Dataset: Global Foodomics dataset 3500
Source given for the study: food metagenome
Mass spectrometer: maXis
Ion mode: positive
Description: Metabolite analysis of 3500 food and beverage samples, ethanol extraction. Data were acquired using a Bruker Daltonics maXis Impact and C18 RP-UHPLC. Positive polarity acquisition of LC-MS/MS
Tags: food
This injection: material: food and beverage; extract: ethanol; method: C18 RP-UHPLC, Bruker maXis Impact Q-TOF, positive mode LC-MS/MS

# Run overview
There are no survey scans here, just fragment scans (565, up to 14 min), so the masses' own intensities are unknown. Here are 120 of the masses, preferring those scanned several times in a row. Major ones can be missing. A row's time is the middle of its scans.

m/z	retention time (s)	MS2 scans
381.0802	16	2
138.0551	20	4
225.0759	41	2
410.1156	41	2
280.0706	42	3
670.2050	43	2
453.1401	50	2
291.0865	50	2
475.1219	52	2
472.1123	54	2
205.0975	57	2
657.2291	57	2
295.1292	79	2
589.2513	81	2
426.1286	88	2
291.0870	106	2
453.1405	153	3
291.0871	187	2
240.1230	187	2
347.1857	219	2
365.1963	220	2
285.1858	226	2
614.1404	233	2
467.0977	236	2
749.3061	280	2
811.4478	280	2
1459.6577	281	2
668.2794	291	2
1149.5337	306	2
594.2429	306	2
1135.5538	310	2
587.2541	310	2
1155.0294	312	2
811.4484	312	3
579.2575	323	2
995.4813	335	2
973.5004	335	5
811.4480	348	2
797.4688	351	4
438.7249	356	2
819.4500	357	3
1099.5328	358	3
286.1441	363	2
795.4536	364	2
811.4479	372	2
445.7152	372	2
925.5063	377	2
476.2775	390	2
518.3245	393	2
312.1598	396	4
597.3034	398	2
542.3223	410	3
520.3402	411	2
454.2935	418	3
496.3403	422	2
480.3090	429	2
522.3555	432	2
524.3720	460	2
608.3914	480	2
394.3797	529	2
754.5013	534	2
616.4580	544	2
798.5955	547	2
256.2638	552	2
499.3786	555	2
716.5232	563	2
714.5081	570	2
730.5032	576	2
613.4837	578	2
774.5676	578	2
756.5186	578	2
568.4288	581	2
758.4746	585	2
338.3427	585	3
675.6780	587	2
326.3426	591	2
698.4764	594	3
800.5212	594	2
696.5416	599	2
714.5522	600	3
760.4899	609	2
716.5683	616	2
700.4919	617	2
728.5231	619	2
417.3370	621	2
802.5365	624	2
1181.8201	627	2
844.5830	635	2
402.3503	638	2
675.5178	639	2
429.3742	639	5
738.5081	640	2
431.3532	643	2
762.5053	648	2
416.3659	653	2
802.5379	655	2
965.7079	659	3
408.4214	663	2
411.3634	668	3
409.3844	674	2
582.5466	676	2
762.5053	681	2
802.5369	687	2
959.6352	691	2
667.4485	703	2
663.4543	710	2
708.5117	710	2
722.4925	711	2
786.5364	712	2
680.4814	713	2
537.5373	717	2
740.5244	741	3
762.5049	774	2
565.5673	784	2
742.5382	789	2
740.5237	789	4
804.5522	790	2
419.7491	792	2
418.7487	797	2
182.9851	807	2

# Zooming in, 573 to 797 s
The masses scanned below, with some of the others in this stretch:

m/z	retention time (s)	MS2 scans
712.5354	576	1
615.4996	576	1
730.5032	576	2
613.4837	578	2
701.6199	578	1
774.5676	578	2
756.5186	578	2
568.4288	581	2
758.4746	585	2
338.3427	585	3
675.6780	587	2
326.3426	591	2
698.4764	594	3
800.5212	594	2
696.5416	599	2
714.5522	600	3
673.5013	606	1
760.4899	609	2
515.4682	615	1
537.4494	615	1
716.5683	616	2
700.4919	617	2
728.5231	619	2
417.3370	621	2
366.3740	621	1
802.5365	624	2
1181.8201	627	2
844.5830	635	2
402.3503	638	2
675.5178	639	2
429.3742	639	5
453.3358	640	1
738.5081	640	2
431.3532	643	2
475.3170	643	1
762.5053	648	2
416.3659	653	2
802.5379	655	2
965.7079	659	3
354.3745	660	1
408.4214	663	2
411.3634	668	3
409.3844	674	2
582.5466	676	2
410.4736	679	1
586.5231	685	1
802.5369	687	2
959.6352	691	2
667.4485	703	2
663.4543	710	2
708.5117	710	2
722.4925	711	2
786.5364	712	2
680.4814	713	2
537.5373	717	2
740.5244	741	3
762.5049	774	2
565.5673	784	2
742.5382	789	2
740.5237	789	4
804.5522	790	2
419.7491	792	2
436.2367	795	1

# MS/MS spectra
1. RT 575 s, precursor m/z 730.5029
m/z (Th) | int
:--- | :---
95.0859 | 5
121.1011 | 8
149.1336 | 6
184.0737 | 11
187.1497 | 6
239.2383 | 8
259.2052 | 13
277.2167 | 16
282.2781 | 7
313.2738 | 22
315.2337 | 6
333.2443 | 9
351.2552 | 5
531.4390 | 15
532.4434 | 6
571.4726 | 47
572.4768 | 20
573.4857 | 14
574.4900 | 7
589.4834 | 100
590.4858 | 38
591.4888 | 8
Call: Ion formula probably C39H73NO9P+. (p = 0.86). Class: Glycerophospholipids.
Fragment ions:
m/z 589.4834 C37H65O5+
m/z 571.4726 C37H63O4+
m/z 531.4390 C34H59O4+
m/z 313.2738 C19H37O3+
m/z 277.2167 C18H29O2+
m/z 259.2052 C18H27O+
m/z 184.0737 C5H15NO4P+
m/z 149.1336 C11H17+
m/z 121.1011 C9H13+
m/z 95.0859 C7H11+

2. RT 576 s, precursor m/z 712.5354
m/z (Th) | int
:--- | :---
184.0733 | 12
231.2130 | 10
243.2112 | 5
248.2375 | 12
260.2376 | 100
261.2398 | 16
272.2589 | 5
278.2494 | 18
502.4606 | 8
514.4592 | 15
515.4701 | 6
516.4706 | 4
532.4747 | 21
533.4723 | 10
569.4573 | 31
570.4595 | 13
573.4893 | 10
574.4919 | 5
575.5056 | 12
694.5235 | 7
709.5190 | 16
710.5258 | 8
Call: Tentatively the lipid HexCer 34:3;O3 (C40H73NO9, [M+H]+). (p = 0.71).
Fragment ions:
m/z 694.5235 C40H72NO8+
m/z 575.5056 C37H67O4+
m/z 573.4893 C37H65O4+
m/z 569.4573 C37H61O4+
m/z 533.4723 C38H61O+
m/z 532.4747 C34H62NO3+
m/z 502.4606 C33H60NO2+
m/z 272.2589 C16H34NO2+
m/z 260.2376 C18H30N+
m/z 248.2375 C17H30N+
m/z 243.2112 C18H27+

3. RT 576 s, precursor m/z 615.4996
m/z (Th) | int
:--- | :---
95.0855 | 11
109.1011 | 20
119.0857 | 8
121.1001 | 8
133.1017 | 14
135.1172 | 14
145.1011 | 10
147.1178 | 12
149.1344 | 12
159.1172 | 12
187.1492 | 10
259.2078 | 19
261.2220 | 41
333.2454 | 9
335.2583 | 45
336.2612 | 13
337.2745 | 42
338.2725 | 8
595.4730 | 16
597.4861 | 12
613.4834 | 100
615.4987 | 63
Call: Composition C39H67O5+; not identified further. (p = 0.95). Class: Glycerolipids.
Fragment ions:
m/z 615.4987 precursor
m/z 597.4861 C39H65O4+
m/z 337.2745 C21H37O3+
m/z 335.2583 C21H35O3+
m/z 261.2220 C18H29O+
m/z 187.1492 C14H19+
m/z 159.1172 C12H15+
m/z 147.1178 C11H15+
m/z 145.1011 C11H13+
m/z 135.1172 C10H15+
m/z 133.1017 C10H13+
m/z 119.0857 C9H11+
m/z 109.1011 C8H13+
m/z 95.0855 C7H11+

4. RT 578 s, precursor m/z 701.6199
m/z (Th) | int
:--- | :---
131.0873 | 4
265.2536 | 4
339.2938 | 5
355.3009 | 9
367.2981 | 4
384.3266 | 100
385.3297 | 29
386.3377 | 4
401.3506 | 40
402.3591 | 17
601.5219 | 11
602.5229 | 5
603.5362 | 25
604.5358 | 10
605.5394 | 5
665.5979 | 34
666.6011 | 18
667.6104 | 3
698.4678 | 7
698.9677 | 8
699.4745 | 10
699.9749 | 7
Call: Ion formula probably C44H81N2O4+. (p = 0.67).
Structure candidates for C44H80N2O4 [M+H]+, most likely first:
CCCCCCC(O)CCCCCCCCCCC(=O)NCc1cccc(CNC(=O)CCCCCCCCCCC(O)CCCCCC)c1: 15%
CCCCCCC(O)CCCCCCCCCCC(=O)NCc1ccc(CNC(=O)CCCCCCCCCCC(O)CCCCCC)cc1: 9%
CCCC(O)CCCCCCCCCCCCCC(=O)NCc1cccc(CNC(=O)CCCCCCCCCCCCCC(O)CCC)c1: 4%
CCC(O)CCCCCCCCCCCCCCC(=O)NCc1cccc(CNC(=O)CCCCCCCCCCCCCCC(O)CC)c1: 3%
CCCC(O)CCCCCCCCCCCCCC(=O)NCc1ccc(CNC(=O)CCCCCCCCCCCCCC(O)CCC)cc1: 3%
something else: 66%
Fragment ions:
m/z 665.5979 C44H77N2O2+
m/z 603.5362 C39H71O4+
m/z 402.3591 C23H48NO4+
m/z 384.3266 C26H42NO+
m/z 355.3009 C25H39O+

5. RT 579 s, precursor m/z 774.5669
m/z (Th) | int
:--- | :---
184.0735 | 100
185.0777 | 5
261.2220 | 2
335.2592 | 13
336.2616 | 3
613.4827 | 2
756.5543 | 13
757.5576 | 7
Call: Tentatively the lipid PC 34:2;O (C42H80NO9P, [M+H]+). (p = 0.78).
Fragment ions:
m/z 756.5543 C42H79NO8P+
m/z 335.2592 C21H35O3+
m/z 184.0735 C5H15NO4P+

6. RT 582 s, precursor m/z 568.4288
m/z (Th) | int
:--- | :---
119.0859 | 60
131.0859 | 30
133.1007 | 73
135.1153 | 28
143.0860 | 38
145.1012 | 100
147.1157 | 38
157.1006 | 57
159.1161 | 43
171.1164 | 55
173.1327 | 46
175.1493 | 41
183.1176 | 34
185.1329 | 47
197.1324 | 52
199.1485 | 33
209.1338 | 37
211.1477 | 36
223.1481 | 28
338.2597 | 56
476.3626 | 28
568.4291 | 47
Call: Fragments with one fitting formula: 173.1327 C13H17+, 171.1164 C13H15+, 145.1012 C11H13+, 143.0860 C11H11+, 133.1007 C10H13+, 131.0859 C10H11+, 119.0859 C9H11+. Formula: undetermined. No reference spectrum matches.

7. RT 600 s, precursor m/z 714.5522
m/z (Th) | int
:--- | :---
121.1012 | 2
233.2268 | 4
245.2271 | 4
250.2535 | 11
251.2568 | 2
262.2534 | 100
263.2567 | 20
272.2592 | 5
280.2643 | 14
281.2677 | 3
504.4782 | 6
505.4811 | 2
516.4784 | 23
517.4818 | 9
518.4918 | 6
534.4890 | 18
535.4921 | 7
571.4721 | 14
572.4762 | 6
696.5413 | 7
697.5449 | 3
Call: Tentatively the lipid HexCer 34:2;O3 (C40H75NO9, [M+H]+). (p = 0.53).
Fragment ions:
m/z 696.5413 C40H74NO8+
m/z 571.4721 C37H63O4+
m/z 534.4890 C34H64NO3+
m/z 518.4918 C34H64NO2+
m/z 516.4784 C34H62NO2+
m/z 504.4782 C33H62NO2+
m/z 280.2643 C18H34NO+
m/z 272.2592 C16H34NO2+
m/z 262.2534 C18H32N+
m/z 250.2535 C17H32N+
m/z 245.2271 C18H29+

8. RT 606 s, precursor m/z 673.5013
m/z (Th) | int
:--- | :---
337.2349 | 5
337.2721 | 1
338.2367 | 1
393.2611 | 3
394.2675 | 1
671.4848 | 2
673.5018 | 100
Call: Ion formula probably C39H70NaO7+.
Fragment ions:
m/z 673.5018 precursor
m/z 393.2611 C21H38NaO5+
m/z 337.2721 C19H38NaO3+
m/z 337.2349 C18H34NaO4+

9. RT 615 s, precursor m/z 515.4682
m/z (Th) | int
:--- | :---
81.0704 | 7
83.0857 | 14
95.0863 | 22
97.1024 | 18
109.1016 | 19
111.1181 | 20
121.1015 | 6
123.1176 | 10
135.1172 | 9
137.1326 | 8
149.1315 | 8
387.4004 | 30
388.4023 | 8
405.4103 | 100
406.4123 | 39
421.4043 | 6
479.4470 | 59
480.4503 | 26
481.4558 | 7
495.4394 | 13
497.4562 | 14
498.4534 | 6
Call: Likely formula C31H62O5 ([M+H]+, ion C31H63O5+). (p = 0.99).
Fragment ions:
m/z 497.4562 C31H61O4+
m/z 479.4470 C31H59O3+
m/z 421.4043 C28H53O2+
m/z 405.4103 C28H53O+
m/z 387.4004 C28H51+
m/z 137.1326 C10H17+
m/z 135.1172 C10H15+
m/z 123.1176 C9H15+
m/z 121.1015 C9H13+
m/z 109.1016 C8H13+
m/z 95.0863 C7H11+
m/z 83.0857 C6H11+
m/z 81.0704 C6H9+

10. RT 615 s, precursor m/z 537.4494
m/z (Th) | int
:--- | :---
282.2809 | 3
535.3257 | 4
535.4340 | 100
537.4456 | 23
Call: Comes out with scan 9, and together they fit one molecule, C31H62O5, as [M+H]+ there and [M+Na]+ here. That would make the ion C31H62NaO5+.

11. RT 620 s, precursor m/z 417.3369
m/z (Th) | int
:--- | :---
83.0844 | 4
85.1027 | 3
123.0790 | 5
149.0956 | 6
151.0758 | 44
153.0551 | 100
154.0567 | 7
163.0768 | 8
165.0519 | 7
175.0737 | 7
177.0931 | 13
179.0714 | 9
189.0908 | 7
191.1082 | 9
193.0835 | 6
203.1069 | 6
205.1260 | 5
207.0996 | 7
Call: Ranked ion formulas (unconfirmed): C27H45O3+, score 0.76. If C27H45O3+: assigned product ions: 203.1069 C13H15O2+, 189.0908 C12H13O2+, 179.0714 C10H11O3+, 153.0551 C8H9O3+, 151.0758 C9H11O2+, 149.0956 C10H13O+. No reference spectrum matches.

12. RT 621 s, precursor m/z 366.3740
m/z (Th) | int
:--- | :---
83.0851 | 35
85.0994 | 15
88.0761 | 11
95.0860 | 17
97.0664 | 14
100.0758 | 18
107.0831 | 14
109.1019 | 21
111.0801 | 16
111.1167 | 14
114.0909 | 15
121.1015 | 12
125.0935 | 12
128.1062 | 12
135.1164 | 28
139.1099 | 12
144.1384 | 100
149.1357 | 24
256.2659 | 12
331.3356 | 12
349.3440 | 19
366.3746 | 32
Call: Composition C24H48NO+; not identified further. (p = 0.95).
Fragment ions:
m/z 366.3746 precursor
m/z 331.3356 C24H43+
m/z 144.1384 C8H18NO+
m/z 135.1164 C10H15+
m/z 128.1062 C7H14NO+
m/z 121.1015 C9H13+
m/z 114.0909 C6H12NO+
m/z 111.1167 C8H15+
m/z 111.0801 C7H11O+
m/z 109.1019 C8H13+
m/z 100.0758 C5H10NO+
m/z 95.0860 C7H11+
m/z 88.0761 C4H10NO+
m/z 83.0851 C6H11+

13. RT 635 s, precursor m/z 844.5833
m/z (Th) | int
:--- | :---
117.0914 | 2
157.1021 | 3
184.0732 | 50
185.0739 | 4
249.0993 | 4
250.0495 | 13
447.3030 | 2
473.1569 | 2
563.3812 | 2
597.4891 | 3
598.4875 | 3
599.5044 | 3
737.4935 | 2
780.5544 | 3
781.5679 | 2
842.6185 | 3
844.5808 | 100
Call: Ion formula probably C47H84NNaO8P+. Another ion of the same compound would help confirm this. (p = 0.77).
Fragment ions:
m/z 844.5808 precursor
m/z 599.5044 C39H67O4+
m/z 597.4891 C39H65O4+
m/z 250.0495 C15H8NO3+
m/z 157.1021 C12H13+
m/z 117.0914 C6H13O2+

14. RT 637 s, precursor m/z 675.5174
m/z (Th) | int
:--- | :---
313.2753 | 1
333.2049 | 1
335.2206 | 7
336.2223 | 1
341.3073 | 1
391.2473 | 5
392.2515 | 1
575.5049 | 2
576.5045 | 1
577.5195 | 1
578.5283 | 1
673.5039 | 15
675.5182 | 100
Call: Likely formula C39H72O7 ([M+Na]+, ion C39H72NaO7+). (p = 0.74).
Fragment ions:
m/z 675.5182 precursor
m/z 575.5049 C37H67O4+
m/z 391.2473 C21H36NaO5+
m/z 313.2753 C19H37O3+

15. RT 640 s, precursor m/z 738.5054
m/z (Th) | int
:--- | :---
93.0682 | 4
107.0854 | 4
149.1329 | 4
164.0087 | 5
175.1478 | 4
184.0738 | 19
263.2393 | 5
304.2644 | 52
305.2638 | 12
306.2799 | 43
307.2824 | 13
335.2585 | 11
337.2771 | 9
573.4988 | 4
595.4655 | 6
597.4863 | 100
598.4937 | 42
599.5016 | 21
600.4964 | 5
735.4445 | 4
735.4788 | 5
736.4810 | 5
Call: Composition C41H73NO8P+; not identified further. (p = 0.99).
Fragment ions:
m/z 599.5016 C39H67O4+
m/z 598.4937 C39H66O4+•
m/z 335.2585 C21H35O3+
m/z 306.2799 C20H36NO+
m/z 304.2644 C20H34NO+
m/z 184.0738 C5H15NO4P+
m/z 149.1329 C11H17+
m/z 107.0854 C8H11+

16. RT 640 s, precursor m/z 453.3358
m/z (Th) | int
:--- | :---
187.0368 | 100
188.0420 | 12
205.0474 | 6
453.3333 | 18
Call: Ion formula probably C28H46NaO3+. (p = 0.58).
Structure candidates for C28H46O3 [M+Na]+, most likely first:
Cc1c(O)cc2c(c1C=O)OC(C)(CCCC(C)CCCC(C)CCCC(C)C)CC2: 11%
Cc1cc(O)c(C=O)c2c1OC(C)(CCCC(C)CCCC(C)CCCC(C)C)CC2: 10%
CC(=O)c1c(O)ccc2c1OC(C)(CCCC(C)CCCC(C)CCCC(C)C)CC2: 6%
CC(=O)c1cc2c(cc1O)OC(C)(CCCC(C)CCCC(C)CCCC(C)C)CC2: 4%
something else: 69%
Fragment ions:
m/z 453.3333 precursor
m/z 187.0368 C9H8NaO3+

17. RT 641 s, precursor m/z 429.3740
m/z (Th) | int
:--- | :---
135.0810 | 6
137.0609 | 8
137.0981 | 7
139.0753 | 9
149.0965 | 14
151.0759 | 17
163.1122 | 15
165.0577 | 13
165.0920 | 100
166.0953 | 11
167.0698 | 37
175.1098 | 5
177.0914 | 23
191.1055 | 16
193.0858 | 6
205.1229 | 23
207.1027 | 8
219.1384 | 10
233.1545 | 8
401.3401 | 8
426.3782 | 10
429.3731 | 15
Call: Composition C29H49O2+; not identified further. This scan alone may not settle the call. (p = 0.94).
Fragment ions:
m/z 429.3731 precursor
m/z 401.3401 C27H45O2+
m/z 233.1545 C15H21O2+
m/z 219.1384 C14H19O2+
m/z 205.1229 C13H17O2+
m/z 177.0914 C11H13O2+
m/z 165.0920 C10H13O2+
m/z 163.1122 C11H15O+
m/z 151.0759 C9H11O2+
m/z 149.0965 C10H13O+
m/z 139.0753 C8H11O2+
m/z 135.0810 C9H11O+

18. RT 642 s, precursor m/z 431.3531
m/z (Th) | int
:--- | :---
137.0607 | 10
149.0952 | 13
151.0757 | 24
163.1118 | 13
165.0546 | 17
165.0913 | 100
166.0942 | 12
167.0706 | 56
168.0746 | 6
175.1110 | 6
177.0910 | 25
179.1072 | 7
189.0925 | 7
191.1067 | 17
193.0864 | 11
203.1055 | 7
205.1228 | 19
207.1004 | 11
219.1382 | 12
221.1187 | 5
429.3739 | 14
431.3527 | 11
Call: Ion formula probably C28H47O3+. This scan alone may not settle the call. (p = 0.70).
Fragment ions:
m/z 431.3527 precursor
m/z 219.1382 C14H19O2+
m/z 205.1228 C13H17O2+
m/z 193.0864 C11H13O3+
m/z 191.1067 C12H15O2+
m/z 179.1072 C11H15O2+
m/z 177.0910 C11H13O2+
m/z 175.1110 C12H15O+
m/z 167.0706 C9H11O3+
m/z 165.0913 C10H13O2+
m/z 165.0546 C9H9O3+
m/z 163.1118 C11H15O+
m/z 151.0757 C9H11O2+
m/z 137.0607 C8H9O2+

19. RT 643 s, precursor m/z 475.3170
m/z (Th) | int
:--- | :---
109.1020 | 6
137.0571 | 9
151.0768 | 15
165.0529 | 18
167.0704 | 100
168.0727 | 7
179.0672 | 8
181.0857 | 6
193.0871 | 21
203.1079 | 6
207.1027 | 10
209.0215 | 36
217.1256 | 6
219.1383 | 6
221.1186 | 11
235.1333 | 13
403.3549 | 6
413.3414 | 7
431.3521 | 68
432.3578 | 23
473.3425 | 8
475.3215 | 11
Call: Ion formula probably C27H43N2O5+.

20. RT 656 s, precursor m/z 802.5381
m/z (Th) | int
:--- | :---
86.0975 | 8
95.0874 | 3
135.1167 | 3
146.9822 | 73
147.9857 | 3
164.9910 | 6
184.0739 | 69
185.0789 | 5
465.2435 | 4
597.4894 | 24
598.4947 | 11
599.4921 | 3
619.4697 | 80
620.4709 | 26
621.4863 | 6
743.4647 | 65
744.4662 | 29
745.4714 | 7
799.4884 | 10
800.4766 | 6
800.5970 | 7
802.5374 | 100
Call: Likely formula C44H78NO8P ([M+Na]+, ion C44H78NNaO8P+). (p = 0.90). Class: Glycerophospholipids.
Fragment ions:
m/z 802.5374 precursor
m/z 743.4647 C41H69NaO8P+
m/z 597.4894 C39H65O4+
m/z 146.9822 C2H5NaO4P+
m/z 135.1167 C10H15+

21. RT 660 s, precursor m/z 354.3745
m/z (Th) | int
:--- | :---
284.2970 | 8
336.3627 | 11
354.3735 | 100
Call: [M+H]+ of C23H47NO; probably amylamine-C18:0, CCCCCCCCCCCCCCCCCC(=O)NCCCCC or a near isomer. This scan alone may not settle the call. (p = 0.73).
Structure candidates for C23H47NO [M+H]+, most likely first:
amylamine-C18:0, CCCCCCCCCCCCCCCCCC(=O)NCCCCC: 16%
N-butylnonadecanamide, CCCCCCCCCCCCCCCCCCC(=O)NCCCC: 4%
N-(3-methylbutyl)octadecanamide, CCCCCCCCCCCCCCCCCC(=O)NCCC(C)C: 3%
something else: 77%
Fragment ions:
m/z 354.3735 precursor
m/z 336.3627 C23H46N+

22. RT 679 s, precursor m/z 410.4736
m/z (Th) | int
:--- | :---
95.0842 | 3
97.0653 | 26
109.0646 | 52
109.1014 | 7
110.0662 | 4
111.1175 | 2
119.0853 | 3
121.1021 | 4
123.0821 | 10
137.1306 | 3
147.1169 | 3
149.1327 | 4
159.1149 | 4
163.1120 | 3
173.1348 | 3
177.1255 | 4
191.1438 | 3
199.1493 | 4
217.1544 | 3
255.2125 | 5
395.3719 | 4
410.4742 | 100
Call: Fragments with one fitting formula: 163.1120 C11H15O+, 149.1327 C11H17+, 147.1169 C11H15+, 119.0853 C9H11+, 109.1014 C8H13+, 97.0653 C6H9O+. Formula: undetermined. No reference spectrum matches.

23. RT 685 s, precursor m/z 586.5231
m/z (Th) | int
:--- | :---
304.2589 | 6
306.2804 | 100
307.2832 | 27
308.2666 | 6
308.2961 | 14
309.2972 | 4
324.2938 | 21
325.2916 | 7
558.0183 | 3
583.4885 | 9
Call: Ion formula probably C38H68NO3+. This scan alone may not settle the call. (p = 0.71).
Structure candidates for C38H67NO3 [M+H]+, most likely first:
CCC=CCC=CCC=CCCCCCCCC(=O)OCCNC(=O)CCCCCCCC=CCCCCCCCC (in silico): 10%
CCCCCC=CCC=CCCCCCCCC(=O)N(CCO)C(=O)CCCCCCCC=CCC=CCCCCC: 6%
something else: 84%
Fragment ions:
m/z 308.2961 C20H38NO+
m/z 306.2804 C20H36NO+

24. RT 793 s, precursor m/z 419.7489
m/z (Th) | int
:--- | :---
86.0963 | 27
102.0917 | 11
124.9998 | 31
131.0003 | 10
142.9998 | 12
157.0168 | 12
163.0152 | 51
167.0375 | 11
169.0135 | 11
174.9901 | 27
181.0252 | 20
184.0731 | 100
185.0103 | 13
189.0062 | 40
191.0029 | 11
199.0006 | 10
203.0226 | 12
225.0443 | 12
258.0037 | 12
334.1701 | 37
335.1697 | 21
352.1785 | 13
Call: Fragments with one fitting formula: 102.0917 C5H12NO+, 86.0963 C5H12N+. Formula: undetermined. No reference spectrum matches.

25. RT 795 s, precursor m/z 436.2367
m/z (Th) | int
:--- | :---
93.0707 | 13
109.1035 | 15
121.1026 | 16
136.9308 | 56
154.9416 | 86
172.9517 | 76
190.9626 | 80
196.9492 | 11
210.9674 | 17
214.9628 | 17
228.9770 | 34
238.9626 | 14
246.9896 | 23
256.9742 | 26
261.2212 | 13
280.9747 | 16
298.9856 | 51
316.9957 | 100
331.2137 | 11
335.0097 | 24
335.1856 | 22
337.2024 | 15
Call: Formula: undetermined. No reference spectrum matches.

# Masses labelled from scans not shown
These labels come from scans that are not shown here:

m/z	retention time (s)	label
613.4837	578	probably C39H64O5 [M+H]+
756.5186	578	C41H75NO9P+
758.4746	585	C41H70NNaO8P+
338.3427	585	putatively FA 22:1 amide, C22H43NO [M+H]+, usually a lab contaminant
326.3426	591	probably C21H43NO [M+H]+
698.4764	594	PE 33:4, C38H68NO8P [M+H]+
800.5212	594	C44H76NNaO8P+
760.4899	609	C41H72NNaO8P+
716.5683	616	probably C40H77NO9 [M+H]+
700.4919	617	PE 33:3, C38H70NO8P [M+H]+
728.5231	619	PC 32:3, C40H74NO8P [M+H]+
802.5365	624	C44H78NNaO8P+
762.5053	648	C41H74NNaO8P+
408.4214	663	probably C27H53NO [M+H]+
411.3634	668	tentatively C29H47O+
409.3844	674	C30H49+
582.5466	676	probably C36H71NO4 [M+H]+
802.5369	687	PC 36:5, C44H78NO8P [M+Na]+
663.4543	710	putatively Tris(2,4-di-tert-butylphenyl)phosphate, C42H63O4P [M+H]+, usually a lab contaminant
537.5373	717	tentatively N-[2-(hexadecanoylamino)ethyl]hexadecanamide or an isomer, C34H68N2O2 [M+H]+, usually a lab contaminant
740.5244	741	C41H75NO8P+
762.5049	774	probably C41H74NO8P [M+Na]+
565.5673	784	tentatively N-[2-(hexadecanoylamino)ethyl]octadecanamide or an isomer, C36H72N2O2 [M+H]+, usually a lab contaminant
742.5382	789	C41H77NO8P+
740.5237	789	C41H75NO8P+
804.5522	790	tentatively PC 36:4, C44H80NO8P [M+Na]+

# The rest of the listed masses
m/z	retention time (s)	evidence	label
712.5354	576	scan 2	tentatively HexCer 34:3;O3, C40H73NO9 [M+H]+
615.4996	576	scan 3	C39H67O5+
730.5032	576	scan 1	tentatively C39H73NO9P+
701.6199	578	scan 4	tentatively C44H81N2O4+
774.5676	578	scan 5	tentatively PC 34:2;O, C42H80NO9P [M+H]+
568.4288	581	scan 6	unknown
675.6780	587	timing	probably [2M+H]+ of the molecule that gives 338.3427 (putatively FA 22:1 amide), usually a lab contaminant
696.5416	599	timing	probably [M+H-H2O]+ of the molecule that gives 714.5522 (tentatively HexCer 34:2;O3)
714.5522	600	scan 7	tentatively HexCer 34:2;O3, C40H75NO9 [M+H]+
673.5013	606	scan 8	tentatively C39H70NaO7+
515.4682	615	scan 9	probably C31H62O5 [M+H]+
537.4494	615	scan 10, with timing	probably [M+Na]+ of the molecule that gives 515.4682 (C31H62O5)
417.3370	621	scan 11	unknown
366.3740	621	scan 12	C24H48NO+
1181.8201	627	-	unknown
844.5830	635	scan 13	tentatively C47H84NNaO8P+
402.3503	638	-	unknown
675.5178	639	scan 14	probably C39H72O7 [M+Na]+
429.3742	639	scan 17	probably C29H49O2+
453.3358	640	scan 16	tentatively C28H46NaO3+
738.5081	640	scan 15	C41H73NO8P+
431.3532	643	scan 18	tentatively C28H47O3+
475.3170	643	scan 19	tentatively C27H43N2O5+
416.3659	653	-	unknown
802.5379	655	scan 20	probably C44H78NO8P [M+Na]+
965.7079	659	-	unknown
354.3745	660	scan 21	likely amylamine-C18:0 or an isomer, C23H47NO [M+H]+
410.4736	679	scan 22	unknown
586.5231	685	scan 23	tentatively C38H68NO3+
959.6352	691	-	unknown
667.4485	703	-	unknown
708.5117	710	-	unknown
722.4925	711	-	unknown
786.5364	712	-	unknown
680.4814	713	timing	probably [M+NH4]+ of the molecule that gives 663.4543 (putatively Tris(2,4-di-tert-butylphenyl)phosphate), usually a lab contaminant
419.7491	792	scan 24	unknown
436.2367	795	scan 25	unknown

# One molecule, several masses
- At 585 s, 2 masses probably come from one molecule, putatively FA 22:1 amide (C22H43NO), usually a lab contaminant: 338.3427 [M+H]+ and 675.6780 [2M+H]+.
- At 600 s, 2 masses probably come from one molecule, tentatively HexCer 34:2;O3 (C40H75NO9): 714.5522 [M+H]+ and 696.5416 [M+H-H2O]+.
- At 615 s, 2 masses probably come from one molecule, C31H62O5: 515.4682 [M+H]+ and 537.4494 [M+Na]+.
- At 710 s, 2 masses probably come from one molecule, putatively Tris(2,4-di-tert-butylphenyl)phosphate (C42H63O4P), usually a lab contaminant: 663.4543 [M+H]+ and 680.4814 [M+NH4]+.